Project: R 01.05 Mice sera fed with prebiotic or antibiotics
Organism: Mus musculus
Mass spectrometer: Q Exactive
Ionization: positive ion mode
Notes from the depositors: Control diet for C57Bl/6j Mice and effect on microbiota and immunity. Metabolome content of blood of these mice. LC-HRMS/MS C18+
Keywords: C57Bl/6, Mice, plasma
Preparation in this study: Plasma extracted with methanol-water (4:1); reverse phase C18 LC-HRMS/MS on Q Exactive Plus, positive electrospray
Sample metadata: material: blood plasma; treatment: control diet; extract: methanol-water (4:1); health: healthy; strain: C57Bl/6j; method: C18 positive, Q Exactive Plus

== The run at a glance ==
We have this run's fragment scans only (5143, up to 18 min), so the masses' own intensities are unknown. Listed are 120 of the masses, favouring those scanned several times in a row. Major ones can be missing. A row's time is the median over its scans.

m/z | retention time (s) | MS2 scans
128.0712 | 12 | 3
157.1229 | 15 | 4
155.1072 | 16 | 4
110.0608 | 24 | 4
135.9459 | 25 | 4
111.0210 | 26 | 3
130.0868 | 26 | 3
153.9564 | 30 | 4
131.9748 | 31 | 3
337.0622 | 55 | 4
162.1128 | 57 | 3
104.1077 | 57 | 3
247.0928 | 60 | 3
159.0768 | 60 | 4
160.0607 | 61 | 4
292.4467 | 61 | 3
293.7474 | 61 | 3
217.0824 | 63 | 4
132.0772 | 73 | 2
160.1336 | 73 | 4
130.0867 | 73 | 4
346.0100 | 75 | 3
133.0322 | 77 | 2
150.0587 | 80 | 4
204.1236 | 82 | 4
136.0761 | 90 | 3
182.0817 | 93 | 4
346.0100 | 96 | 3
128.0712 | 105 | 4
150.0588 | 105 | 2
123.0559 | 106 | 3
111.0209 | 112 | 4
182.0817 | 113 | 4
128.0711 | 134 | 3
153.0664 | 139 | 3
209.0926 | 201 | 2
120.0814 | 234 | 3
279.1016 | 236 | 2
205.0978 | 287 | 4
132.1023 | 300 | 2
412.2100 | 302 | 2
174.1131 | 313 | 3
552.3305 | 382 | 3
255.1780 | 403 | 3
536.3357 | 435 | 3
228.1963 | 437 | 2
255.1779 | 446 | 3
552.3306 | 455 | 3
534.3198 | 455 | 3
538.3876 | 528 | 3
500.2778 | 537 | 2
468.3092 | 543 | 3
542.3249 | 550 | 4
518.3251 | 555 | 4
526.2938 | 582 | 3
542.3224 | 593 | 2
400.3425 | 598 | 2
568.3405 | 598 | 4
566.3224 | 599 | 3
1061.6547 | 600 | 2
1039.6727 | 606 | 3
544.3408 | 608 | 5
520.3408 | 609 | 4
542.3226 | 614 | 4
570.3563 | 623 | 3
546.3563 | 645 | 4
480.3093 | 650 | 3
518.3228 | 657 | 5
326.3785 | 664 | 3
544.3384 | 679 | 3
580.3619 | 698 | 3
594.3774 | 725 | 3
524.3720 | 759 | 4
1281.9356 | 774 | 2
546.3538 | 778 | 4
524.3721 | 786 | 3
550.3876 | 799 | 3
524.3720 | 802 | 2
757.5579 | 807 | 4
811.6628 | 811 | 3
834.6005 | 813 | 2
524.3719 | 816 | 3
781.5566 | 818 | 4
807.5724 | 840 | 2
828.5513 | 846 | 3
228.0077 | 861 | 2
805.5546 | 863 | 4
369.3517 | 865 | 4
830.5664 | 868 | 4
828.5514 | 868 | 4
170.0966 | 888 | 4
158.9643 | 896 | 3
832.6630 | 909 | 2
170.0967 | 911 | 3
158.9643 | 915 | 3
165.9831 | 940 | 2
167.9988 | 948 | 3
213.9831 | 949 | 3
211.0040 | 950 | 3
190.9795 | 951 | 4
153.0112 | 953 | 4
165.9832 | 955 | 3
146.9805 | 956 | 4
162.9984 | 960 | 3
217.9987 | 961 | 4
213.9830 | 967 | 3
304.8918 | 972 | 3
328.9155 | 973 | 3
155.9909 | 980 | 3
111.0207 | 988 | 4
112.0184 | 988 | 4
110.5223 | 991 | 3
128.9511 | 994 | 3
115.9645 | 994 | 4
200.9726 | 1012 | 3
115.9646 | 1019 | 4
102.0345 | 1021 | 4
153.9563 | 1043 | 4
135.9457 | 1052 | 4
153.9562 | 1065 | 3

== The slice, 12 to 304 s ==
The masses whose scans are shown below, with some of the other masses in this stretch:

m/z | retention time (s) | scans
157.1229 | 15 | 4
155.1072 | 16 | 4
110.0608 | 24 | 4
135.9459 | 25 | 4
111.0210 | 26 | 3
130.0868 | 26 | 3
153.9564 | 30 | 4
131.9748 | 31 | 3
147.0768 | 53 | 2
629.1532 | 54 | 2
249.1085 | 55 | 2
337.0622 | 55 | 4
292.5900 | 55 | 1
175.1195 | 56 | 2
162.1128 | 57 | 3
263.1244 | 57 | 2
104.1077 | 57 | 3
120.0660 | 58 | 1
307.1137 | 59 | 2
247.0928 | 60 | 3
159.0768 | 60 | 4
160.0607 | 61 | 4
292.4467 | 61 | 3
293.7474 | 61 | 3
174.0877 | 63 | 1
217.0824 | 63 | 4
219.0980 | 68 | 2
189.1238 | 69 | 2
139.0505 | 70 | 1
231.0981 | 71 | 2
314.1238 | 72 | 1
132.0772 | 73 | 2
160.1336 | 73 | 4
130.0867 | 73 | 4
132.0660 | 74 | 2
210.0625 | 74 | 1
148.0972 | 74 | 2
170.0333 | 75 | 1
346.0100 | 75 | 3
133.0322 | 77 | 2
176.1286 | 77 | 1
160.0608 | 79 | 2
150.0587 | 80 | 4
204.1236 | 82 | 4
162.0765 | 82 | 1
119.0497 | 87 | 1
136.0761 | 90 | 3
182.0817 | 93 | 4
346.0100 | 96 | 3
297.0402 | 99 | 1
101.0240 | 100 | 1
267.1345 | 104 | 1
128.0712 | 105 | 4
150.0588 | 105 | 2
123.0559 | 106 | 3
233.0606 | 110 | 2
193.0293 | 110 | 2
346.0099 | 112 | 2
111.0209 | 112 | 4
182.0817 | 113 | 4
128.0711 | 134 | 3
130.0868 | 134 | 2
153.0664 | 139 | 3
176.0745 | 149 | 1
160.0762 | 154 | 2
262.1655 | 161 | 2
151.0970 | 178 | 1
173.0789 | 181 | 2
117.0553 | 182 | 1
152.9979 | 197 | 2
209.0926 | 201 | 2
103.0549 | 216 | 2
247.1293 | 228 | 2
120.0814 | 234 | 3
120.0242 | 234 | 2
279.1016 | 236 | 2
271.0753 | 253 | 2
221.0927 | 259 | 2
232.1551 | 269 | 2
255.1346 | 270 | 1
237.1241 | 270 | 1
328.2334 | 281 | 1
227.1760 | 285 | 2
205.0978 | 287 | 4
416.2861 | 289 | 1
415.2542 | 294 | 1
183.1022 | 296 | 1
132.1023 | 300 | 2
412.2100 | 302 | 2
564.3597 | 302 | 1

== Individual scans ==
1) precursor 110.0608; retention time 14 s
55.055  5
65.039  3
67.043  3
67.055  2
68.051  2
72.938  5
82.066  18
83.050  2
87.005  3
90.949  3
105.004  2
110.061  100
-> Ion formula C6H8NO+; adduct and structure open. (p = 0.92).
Annotated peaks:
55.055: C4H7+ loss of C2HNO
65.039: C5H5+ loss of CH3NO
67.055: C5H7+ loss of HNCO
68.051: C4H6N+ loss of C2H2O
82.066: C5H8N+ loss of CO
83.050: C5H7O+ loss of HCN
110.061: precursor

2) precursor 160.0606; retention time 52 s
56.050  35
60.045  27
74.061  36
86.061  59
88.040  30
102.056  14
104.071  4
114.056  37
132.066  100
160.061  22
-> Ion formula C6H10NO4+; adduct and structure open. Possibly formed in the source. (p = 1.00).
Annotated peaks:
56.050: C3H6N+ loss of C3H4O4
60.045: C2H6NO+ loss of C4H4O3
74.061: C3H8NO+ loss of C3H2O3
86.061: C4H8NO+ loss of C2H2O3
88.040: C3H6NO2+ loss of C3H4O2
102.056: C4H8NO2+ loss of C2H2O2
114.056: C5H8NO2+ loss of CH2O2
132.066: C5H10NO3+ loss of CO
160.061: precursor

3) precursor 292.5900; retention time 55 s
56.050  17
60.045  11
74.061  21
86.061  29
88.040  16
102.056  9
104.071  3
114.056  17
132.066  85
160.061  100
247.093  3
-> Fragments with one fitting formula: 88.040 C3H6NO2+, 86.061 C4H8NO+, 74.061 C3H8NO+, 60.045 C2H6NO+, 56.050 C3H6N+. No confident formula. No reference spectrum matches.

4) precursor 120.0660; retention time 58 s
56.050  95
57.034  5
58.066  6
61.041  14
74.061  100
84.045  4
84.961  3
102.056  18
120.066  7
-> C4H10NO3+; most likely C4H9NO3 as [M+H]+. No structure assigned. (p = 0.99). Class: Carboxylic acids and derivatives.
Annotated peaks:
56.050: C3H6N+ loss of CH2O2 + H2O
57.034: C3H5O+ loss of CH5NO2
58.066: C3H8N+ loss of CH2O3
74.061: C3H8NO+ loss of CH2O2
102.056: C4H8NO2+ loss of H2O
120.066: precursor
Possible structures for C4H9NO3 [M+H]+ (probability):
threonine, CC(O)C(N)C(=O)O: 16%
not listed: 84%

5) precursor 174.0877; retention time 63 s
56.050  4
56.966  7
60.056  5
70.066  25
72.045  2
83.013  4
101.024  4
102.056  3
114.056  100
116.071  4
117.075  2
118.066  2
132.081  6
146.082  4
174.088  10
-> Ion formula C6H12N3O3+; adduct and structure open. (p = 0.99).
Annotated peaks:
56.050: C3H6N+ loss of C3H6N2O3
70.066: C4H8N+ loss of C2H4N2O3
114.056: C5H8NO2+ loss of CH4N2O
116.071: C5H10NO2+ loss of CH2N2O
174.088: precursor
Possible structures for C6H11N3O3 [M+H]+ (probability):
2-oxoarginine, N=C(N)NCCCC(=O)C(=O)O: 41%
not listed: 59%

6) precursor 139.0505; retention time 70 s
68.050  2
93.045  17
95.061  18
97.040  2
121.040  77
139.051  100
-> [M+H]+, C6H6N2O2, O=C(O)C=Cc1cnc[nH]1, Urocanic acid [level 2].
Annotated peaks:
68.050: C4H6N+ loss of C2HNO2
93.045: C5H5N2+ loss of CH2O2
95.061: C5H7N2+ loss of CO2
97.040: C4H5N2O+ loss of C2H2O
121.040: C6H5N2O+ loss of H2O
139.051: precursor

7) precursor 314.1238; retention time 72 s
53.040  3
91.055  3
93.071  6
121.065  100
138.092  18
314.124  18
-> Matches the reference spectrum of Tyramine glucuronide. Formula C14H19NO7, ion [M+H]+, structure OC1C(O)C(Oc2ccc(CCN)cc2)OC(C(=O)O)C1O. No standard was run, so an isomer is possible.
Annotated peaks:
91.055: C7H7+
93.071: C7H9+
121.065: C8H9O+ loss of C6H11NO6
138.092: C8H12NO+ loss of C6H8O6
314.124: precursor

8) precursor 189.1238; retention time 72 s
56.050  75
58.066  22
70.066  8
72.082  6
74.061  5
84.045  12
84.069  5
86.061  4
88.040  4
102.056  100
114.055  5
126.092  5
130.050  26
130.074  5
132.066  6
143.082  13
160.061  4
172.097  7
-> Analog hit: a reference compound | CCCC(=O)NC(CCCNC(N)=O)C(=O)O | [M+H]+ | delta -57.0215 | -C2H3NO. 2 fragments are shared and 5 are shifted. Likely C8H16N2O3, observed as [M+H]+. The formula is firmer than the structure.
Annotated peaks:
56.050: C3H6N+ loss of C5H11NO3
58.066: C3H8N+ loss of C5H9NO3
84.045: C4H6NO+ loss of C4H11NO2
102.056: C4H8NO2+ loss of C4H9NO
114.055: C5H8NO2+ loss of C3H9NO
172.097: C8H14NO3+ loss of NH3

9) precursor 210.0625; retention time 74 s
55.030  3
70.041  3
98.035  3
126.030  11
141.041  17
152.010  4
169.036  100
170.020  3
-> Ion formula probably C7H8N5O3+. (p = 0.76).
Annotated peaks:
126.030: C4H4N3O2+ loss of C3H4N2O
141.041: C4H5N4O2+ loss of C3H3NO
169.036: C5H5N4O3+ loss of C2H3N

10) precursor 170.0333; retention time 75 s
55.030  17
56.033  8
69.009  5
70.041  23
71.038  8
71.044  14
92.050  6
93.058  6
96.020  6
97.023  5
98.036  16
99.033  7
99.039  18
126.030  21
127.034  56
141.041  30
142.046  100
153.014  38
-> Fragments with one fitting formula: 98.036 C3H4N3O+, 96.020 C3H2N3O+, 55.030 C2H3N2+. No confident formula. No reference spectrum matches.

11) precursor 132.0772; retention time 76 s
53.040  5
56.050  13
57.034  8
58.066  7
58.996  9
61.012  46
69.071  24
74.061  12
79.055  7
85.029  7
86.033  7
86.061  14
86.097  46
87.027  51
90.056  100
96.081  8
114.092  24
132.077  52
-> [M+H]+ of C4H9N3O2, probably Creatine, CN(CC(=O)O)C(=N)N. Some main peaks are unassigned, so the spectrum may be mixed.

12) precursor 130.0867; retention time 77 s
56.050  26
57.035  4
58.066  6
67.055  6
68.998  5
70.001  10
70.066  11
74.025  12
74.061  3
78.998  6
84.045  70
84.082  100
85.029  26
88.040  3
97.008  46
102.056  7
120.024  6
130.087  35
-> Ion formula C6H12NO2+; adduct and structure open. (p = 1.00).
Annotated peaks:
56.050: C3H6N+ loss of C3H6O2
58.066: C3H8N+ loss of C3H4O2
67.055: C5H7+ loss of CH5NO2
68.998: C3HO2+
70.066: C4H8N+ loss of C2H4O2
74.025: C2H4NO2+ loss of C4H8
84.045: C4H6NO+ loss of C2H6O
84.082: C5H10N+ loss of CH2O2
85.029: C4H5O2+ loss of C2H7N
102.056: C4H8NO2+ loss of C2H4
130.087: precursor
Possible structures for C6H11NO2 [M+H]+ (probability):
2-iminohexanoic acid, CCCCC(=N)C(=O)O: 7%
2-imino-3-methylpentanoic acid, CCC(C)C(=N)C(=O)O: 4%
not listed: 89%

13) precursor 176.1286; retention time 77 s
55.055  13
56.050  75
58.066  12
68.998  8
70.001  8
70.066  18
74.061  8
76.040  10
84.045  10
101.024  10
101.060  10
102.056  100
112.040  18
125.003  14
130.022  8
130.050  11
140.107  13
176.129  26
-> C8H18NO3+; most likely C8H17NO3 as [M+H]+. No structure assigned. (p = 0.95).
Annotated peaks:
55.055: C4H7+ loss of C4H11NO3
56.050: C3H6N+ loss of C5H12O3
58.066: C3H8N+ loss of C5H10O3
68.998: C3HO2+
70.066: C4H8N+ loss of C4H10O3
74.061: C3H8NO+ loss of C5H10O2
76.040: C2H6NO2+ loss of C6H12O
84.045: C4H6NO+
101.060: C5H9O2+ loss of C3H9NO
102.056: C4H8NO2+ loss of C4H10O
140.107: C8H14NO+ loss of 2 H2O
176.129: precursor

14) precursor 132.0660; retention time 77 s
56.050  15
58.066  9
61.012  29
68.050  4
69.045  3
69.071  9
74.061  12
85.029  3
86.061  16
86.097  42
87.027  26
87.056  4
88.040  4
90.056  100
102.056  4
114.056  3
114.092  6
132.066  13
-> Ion formula C5H10NO3+; adduct and structure open. Possibly formed in the source. (p = 1.00).
Annotated peaks:
56.050: C3H6N+ loss of C2H4O3
58.066: C3H8N+ loss of C2H2O3
74.061: C3H8NO+ loss of C2H2O2
86.061: C4H8NO+ loss of CH2O2
88.040: C3H6NO2+ loss of C2H4O
90.056: C3H8NO2+ loss of C2H2O
132.066: precursor

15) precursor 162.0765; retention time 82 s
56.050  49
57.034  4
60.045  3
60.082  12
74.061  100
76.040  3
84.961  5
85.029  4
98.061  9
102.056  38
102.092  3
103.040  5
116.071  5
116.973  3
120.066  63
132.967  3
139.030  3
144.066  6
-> C6H12NO4+; most likely C6H11NO4 as [M+H]+. No structure assigned. (p = 0.99).
Annotated peaks:
56.050: C3H6N+ loss of C3H6O4
60.082: C3H10N+ loss of C3H2O4
74.061: C3H8NO+ loss of C3H4O3
98.061: C5H8NO+ loss of CH2O2 + H2O
102.056: C4H8NO2+ loss of C2H4O2
103.040: C4H7O3+ loss of C2H5NO
116.071: C5H10NO2+ loss of CH2O2
120.066: C4H10NO3+ loss of C2H2O
144.066: C6H10NO3+ loss of H2O
Possible structures for C6H11NO4 [M+H]+ (probability):
N-acetyl-threonine, CC(=O)NC(C(=O)O)C(C)O: 16%
not listed: 84%

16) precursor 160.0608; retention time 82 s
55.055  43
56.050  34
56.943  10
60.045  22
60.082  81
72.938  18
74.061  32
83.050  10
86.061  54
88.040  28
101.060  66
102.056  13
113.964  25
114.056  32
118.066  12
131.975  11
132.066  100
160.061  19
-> Ion formula C6H10NO4+; adduct and structure open. Possibly formed in the source. (p = 0.99).
Annotated peaks:
55.055: C4H7+ loss of C2H3NO4
56.050: C3H6N+ loss of C3H4O4
60.045: C2H6NO+ loss of C4H4O3
60.082: C3H10N+ loss of C3O4
74.061: C3H8NO+ loss of C3H2O3
83.050: C5H7O+ loss of CH3NO3
86.061: C4H8NO+ loss of C2H2O3
88.040: C3H6NO2+ loss of C3H4O2
101.060: C5H9O2+ loss of CHNO2
102.056: C4H8NO2+ loss of C2H2O2
114.056: C5H8NO2+ loss of CH2O2
132.066: C5H10NO3+ loss of CO
160.061: precursor

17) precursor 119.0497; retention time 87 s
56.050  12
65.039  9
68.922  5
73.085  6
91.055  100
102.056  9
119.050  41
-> Ion formula C8H7O+; adduct and structure open. (p = 0.99).
Annotated peaks:
65.039: C5H5+ loss of C3H2O
91.055: C7H7+ loss of CO
119.050: precursor

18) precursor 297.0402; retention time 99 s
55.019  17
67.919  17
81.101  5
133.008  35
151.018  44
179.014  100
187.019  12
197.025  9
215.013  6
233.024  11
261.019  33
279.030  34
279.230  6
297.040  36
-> Losses from the precursor: 2 H2O to 261.019, CH2O2 + H2O to 233.024. Fragments with one fitting formula: 55.019 C3H3O+. No confident formula. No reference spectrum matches.

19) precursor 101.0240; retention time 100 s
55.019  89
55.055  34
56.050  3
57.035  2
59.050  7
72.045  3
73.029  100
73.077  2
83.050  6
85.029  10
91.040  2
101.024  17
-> Ion formula C4H5O3+; adduct and structure open. (p = 1.00).
Annotated peaks:
55.019: C3H3O+ loss of CH2O2
73.029: C3H5O2+ loss of CO
101.024: precursor

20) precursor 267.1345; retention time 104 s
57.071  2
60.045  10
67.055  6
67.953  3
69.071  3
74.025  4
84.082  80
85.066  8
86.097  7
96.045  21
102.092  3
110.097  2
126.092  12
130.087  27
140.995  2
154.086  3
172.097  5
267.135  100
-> C13H19N2O4+; most likely C13H18N2O4 as [M+H]+. No structure assigned. (p = 0.73).
Annotated peaks:
60.045: C2H6NO+
67.055: C5H7+
74.025: C2H4NO2+ loss of C11H15NO2
84.082: C5H10N+ loss of C8H9NO4
85.066: C5H9O+ loss of C8H10N2O3
86.097: C5H12N+ loss of C8H7NO4
96.045: C5H6NO+ loss of C8H13NO3
126.092: C7H12NO+ loss of C6H7NO3
130.087: C6H12NO2+ loss of C7H7NO2
154.086: C8H12NO2+ loss of C5H7NO2
172.097: C8H14NO3+ loss of C5H5NO
267.135: precursor
Possible structures for C13H18N2O4 [M+H]+ (probability):
CC(=O)NC(CCCCn1ccc(=O)cc1)C(=O)O (in silico): 12%
CC(=O)NC(CCCC[n+]1cccc(O)c1)C(=O)[O-] (in silico): 3%
not listed: 85%

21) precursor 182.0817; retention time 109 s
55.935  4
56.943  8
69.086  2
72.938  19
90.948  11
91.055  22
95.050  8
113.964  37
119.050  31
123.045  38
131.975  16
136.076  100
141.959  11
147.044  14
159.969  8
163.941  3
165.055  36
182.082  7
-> Best structure, with high confidence: Tyrosine, NC(Cc1ccc(O)cc1)C(=O)O (C9H11NO3, [M+H]+). (p = 0.93).
Annotated peaks:
91.055: C7H7+ benzyl/tropylium
95.050: C6H7O+ (*c1ccc(O)cc1)
119.050: C8H7O+ loss of CH5NO2
123.045: C7H7O2+ loss of C2H5NO
136.076: C8H10NO+ tyrosine immonium
147.044: C9H7O2+ loss of H2O + NH3
165.055: C9H9O3+ loss of NH3
182.082: precursor
Possible structures for C9H11NO3 [M+H]+ (probability):
Tyrosine, NC(Cc1ccc(O)cc1)C(=O)O: 93%
not listed: 7%

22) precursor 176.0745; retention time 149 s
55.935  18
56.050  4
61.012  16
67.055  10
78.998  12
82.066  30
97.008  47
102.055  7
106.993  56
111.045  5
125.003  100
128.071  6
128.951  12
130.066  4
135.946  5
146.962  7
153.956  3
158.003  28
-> Fragments with one fitting formula: 102.055 C4H8NO2+, 82.066 C5H8N+, 67.055 C5H7+. No confident formula. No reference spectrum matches.

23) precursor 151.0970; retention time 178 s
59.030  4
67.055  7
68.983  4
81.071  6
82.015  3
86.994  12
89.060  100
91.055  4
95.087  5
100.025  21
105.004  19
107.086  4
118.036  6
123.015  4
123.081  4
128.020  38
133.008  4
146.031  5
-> [M+H]+ of C6H14O4, probably Triethylene glycol, OCCOCCOCCO. (p = 0.77).
Annotated peaks:
67.055: C5H7+
89.060: C4H9O2+ (*CCOCCO)
Possible structures for C6H14O4 [M+H]+ (probability):
Triethylene glycol, OCCOCCOCCO: 77%
not listed: 23%

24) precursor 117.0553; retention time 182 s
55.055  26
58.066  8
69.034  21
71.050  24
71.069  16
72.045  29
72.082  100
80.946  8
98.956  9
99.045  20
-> C5H9O3+; most likely C5H8O3 as [M+H]+. No structure assigned. Some main peaks are unassigned, so the spectrum may be mixed.

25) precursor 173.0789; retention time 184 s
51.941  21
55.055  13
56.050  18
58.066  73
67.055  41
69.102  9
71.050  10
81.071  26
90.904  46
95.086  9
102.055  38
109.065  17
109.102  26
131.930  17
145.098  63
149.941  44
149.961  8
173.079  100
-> Comes out with scan 23, and the two masses fit one molecule, C6H14O4, as [M+H]+ there and [M+Na]+ here. So this ion is probably C6H14NaO4+.

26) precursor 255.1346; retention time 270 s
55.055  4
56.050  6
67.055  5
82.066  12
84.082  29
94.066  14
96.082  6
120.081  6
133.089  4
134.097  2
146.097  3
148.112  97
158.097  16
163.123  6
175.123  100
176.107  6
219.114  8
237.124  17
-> [M+H]+ of C12H18N2O4, probably pyrraline, NC(CCCCn1c(C=O)ccc1CO)C(=O)O. (p = 0.70).
Annotated peaks:
55.055: C4H7+
56.050: C3H6N+ loss of C9H13NO4
67.055: C5H7+ loss of C7H12N2O4
82.066: C5H8N+ loss of C7H11NO4
84.082: C5H10N+ loss of C7H9NO4
94.066: C6H8N+ loss of C6H11NO4
96.082: C6H10N+ loss of C6H9NO4
120.081: C8H10N+ loss of C4H9NO4
148.112: C10H14N+ loss of C2H5NO4
158.097: C11H12N+
163.123: C10H15N2+ loss of C2H4O4
175.123: C11H15N2+ loss of CH4O4
219.114: C12H15N2O2+ loss of 2 H2O
Possible structures for C12H18N2O4 [M+H]+ (probability):
pyrraline, NC(CCCCn1c(C=O)ccc1CO)C(=O)O: 70%
NC(CCCCc1cc(CO)[nH]c1C=O)C(=O)O: 4%
not listed: 26%

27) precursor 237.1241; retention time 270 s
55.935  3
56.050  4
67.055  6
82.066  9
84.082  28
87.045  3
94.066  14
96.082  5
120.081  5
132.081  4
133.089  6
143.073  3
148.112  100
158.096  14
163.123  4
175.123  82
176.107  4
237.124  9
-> Comes out with scan 26, and together they fit one molecule, C12H18N2O4, as [M+H]+ there and [M+H-H2O]+ here. The ion is then C12H17N2O3+.
Annotated peaks:
67.055: C5H7+ loss of C7H10N2O3
82.066: C5H8N+ loss of C7H9NO3
84.082: C5H10N+ loss of C7H7NO3
94.066: C6H8N+ loss of C6H9NO3
96.082: C6H10N+ loss of C6H7NO3
120.081: C8H10N+ loss of C4H7NO3
148.112: C10H14N+ loss of C2H3NO3
158.096: C11H12N+ loss of CH5NO3
175.123: C11H15N2+ loss of CH2O3
176.107: C11H14NO+ loss of CH3NO2
237.124: precursor
Possible structures for C12H18N2O4 [M+H-H2O]+ (probability):
pyrraline, NC(CCCCn1c(C=O)ccc1CO)C(=O)O: 25%
not listed: 75%

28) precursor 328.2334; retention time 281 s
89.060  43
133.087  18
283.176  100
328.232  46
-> Ion formula probably C14H34NO7+.

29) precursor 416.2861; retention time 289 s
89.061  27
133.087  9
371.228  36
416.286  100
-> Ion formula probably C18H42NO9+. A better scan would help confirm this.

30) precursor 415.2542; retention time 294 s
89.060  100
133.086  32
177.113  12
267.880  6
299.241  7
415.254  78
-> [M+H]+ of C18H38O10, probably Nonaethylene glycol, OCCOCCOCCOCCOCCOCCOCCOCCOCCO. (p = 0.80).
Annotated peaks:
89.060: C4H9O2+ (*CCOCCO)
133.086: C6H13O3+ (*CCOCCOCCO)
177.113: C8H17O4+ (*CCOCCOCCOCCO)
415.254: precursor
Possible structures for C18H38O10 [M+H]+ (probability):
Nonaethylene glycol, OCCOCCOCCOCCOCCOCCOCCOCCOCCO: 80%
OCCOCCOCCOCC(COCCO)COCCOCCOCCO: 4%
not listed: 16%

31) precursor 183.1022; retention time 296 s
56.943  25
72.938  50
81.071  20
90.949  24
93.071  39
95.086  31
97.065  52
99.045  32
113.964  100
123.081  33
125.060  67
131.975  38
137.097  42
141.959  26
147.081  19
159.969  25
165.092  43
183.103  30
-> C10H15O3+; most likely C10H14O3 as [M+H]+. No structure assigned. (p = 0.78).
Annotated peaks:
81.071: C6H9+ loss of C4H6O3
93.071: C7H9+ loss of C3H6O3
95.086: C7H11+ loss of C3H4O3
97.065: C6H9O+ loss of C4H6O2
99.045: C5H7O2+ loss of C5H8O
123.081: C8H11O+ loss of C2H4O2
125.060: C7H9O2+ loss of C3H6O
137.097: C9H13O+ loss of CH2O2
147.081: C10H11O+ loss of 2 H2O
165.092: C10H13O2+ loss of H2O
183.103: precursor

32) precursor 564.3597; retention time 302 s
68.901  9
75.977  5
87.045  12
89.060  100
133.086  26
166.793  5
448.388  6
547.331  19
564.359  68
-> Fragments with one fitting formula: 89.060 C4H9O2+, 87.045 C4H7O2+. Commonly read as 89.060 (polyethylene glycol unit), though other structures fit. No confident formula. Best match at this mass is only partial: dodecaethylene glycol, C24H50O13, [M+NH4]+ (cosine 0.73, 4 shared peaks).

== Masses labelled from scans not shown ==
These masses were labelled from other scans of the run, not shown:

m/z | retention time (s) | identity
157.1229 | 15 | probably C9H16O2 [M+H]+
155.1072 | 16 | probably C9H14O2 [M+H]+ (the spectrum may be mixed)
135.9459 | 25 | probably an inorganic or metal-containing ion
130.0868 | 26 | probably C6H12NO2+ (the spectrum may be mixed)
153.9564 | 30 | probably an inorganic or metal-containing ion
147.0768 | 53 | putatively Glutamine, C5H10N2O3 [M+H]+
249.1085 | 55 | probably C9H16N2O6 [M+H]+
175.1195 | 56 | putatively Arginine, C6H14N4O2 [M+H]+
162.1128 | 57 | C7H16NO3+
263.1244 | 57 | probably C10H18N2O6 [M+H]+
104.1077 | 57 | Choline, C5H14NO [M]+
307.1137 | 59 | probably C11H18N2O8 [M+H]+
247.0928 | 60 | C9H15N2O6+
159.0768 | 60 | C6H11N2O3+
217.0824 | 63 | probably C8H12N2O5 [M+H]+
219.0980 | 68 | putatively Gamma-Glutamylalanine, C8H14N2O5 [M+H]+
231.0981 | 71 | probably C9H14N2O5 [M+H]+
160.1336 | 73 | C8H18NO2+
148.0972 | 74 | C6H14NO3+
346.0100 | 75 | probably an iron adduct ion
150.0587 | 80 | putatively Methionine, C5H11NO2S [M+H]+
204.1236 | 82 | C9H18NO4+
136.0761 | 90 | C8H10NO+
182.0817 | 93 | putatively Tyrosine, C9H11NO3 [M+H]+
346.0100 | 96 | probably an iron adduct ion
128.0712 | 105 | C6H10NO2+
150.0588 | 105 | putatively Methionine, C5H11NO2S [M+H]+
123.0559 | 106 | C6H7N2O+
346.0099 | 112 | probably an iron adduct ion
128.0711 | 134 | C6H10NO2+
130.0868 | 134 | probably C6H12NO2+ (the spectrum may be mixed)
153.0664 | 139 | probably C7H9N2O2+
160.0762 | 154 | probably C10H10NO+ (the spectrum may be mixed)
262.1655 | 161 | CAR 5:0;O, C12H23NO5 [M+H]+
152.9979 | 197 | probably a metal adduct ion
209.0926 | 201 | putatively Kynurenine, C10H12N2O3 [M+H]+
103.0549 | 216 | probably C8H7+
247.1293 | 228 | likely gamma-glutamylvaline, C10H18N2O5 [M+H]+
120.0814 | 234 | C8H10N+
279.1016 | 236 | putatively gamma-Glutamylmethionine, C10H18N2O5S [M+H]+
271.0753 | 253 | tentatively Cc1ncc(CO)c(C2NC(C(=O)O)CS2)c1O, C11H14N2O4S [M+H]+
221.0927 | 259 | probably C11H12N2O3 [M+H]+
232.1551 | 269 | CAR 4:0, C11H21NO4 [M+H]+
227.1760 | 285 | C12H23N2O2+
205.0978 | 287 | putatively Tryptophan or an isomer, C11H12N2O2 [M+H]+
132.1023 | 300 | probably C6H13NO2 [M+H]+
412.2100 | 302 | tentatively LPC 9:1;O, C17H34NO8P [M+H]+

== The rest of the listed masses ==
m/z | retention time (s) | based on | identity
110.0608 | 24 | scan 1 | C6H8NO+
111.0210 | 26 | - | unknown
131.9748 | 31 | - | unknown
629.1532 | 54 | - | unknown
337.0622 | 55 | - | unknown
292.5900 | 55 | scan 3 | unknown
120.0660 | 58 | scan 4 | probably C4H9NO3 [M+H]+
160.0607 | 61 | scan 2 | C6H10NO4+
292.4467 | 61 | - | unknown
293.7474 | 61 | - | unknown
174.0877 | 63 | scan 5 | C6H12N3O3+
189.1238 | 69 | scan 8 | probably C8H16N2O3 [M+H]+
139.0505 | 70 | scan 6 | putatively Urocanic acid, C6H6N2O2 [M+H]+
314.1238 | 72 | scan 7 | putatively Tyramine glucuronide or an isomer, C14H19NO7 [M+H]+
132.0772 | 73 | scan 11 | likely Creatine, C4H9N3O2 [M+H]+ (the spectrum may be mixed)
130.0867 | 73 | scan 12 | C6H12NO2+
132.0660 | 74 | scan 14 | C5H10NO3+
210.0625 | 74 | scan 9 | tentatively C7H8N5O3+
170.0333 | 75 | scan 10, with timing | probably [M+K]+ of the molecule that gives 132.0772 (likely Creatine)
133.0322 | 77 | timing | probably [M+H-NH3]+ of the molecule that gives 150.0587 (putatively Methionine)
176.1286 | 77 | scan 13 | probably C8H17NO3 [M+H]+
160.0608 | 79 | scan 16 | C6H10NO4+
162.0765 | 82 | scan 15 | probably C6H11NO4 [M+H]+
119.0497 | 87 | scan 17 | C8H7O+
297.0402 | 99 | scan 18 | unknown
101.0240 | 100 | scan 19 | C4H5O3+
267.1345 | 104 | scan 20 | probably C13H18N2O4 [M+H]+
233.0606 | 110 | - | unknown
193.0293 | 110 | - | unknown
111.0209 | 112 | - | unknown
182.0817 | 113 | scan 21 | Tyrosine, C9H11NO3 [M+H]+
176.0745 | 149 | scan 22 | unknown
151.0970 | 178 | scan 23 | likely Triethylene glycol, C6H14O4 [M+H]+, usually a lab contaminant
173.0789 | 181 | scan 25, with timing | probably [M+Na]+ of the molecule that gives 151.0970 (likely Triethylene glycol), usually a lab contaminant
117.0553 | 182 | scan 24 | probably C5H8O3 [M+H]+ (the spectrum may be mixed)
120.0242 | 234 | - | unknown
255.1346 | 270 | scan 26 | likely pyrraline, C12H18N2O4 [M+H]+
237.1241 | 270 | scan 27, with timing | probably [M+H-H2O]+ of the molecule that gives 255.1346 (likely pyrraline)
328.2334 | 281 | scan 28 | tentatively C14H34NO7+
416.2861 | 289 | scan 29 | tentatively C18H42NO9+
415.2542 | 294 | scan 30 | likely Nonaethylene glycol, C18H38O10 [M+H]+, usually a lab contaminant
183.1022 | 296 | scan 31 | probably C10H14O3 [M+H]+
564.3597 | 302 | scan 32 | unknown

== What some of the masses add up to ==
- At 73 s, 2 masses probably come from one molecule, likely Creatine (C4H9N3O2): 132.0772 [M+H]+ and 170.0333 [M+K]+.
- At 80 s, 2 masses probably come from one molecule, putatively Methionine (C5H11NO2S): 150.0587 [M+H]+ and 133.0322 [M+H-NH3]+.
- At 178 s, 2 masses probably come from one molecule, likely Triethylene glycol (C6H14O4), usually a lab contaminant: 151.0970 [M+H]+ and 173.0789 [M+Na]+.
- At 270 s, 2 masses probably come from one molecule, likely pyrraline (C12H18N2O4): 255.1346 [M+H]+ and 237.1241 [M+H-H2O]+.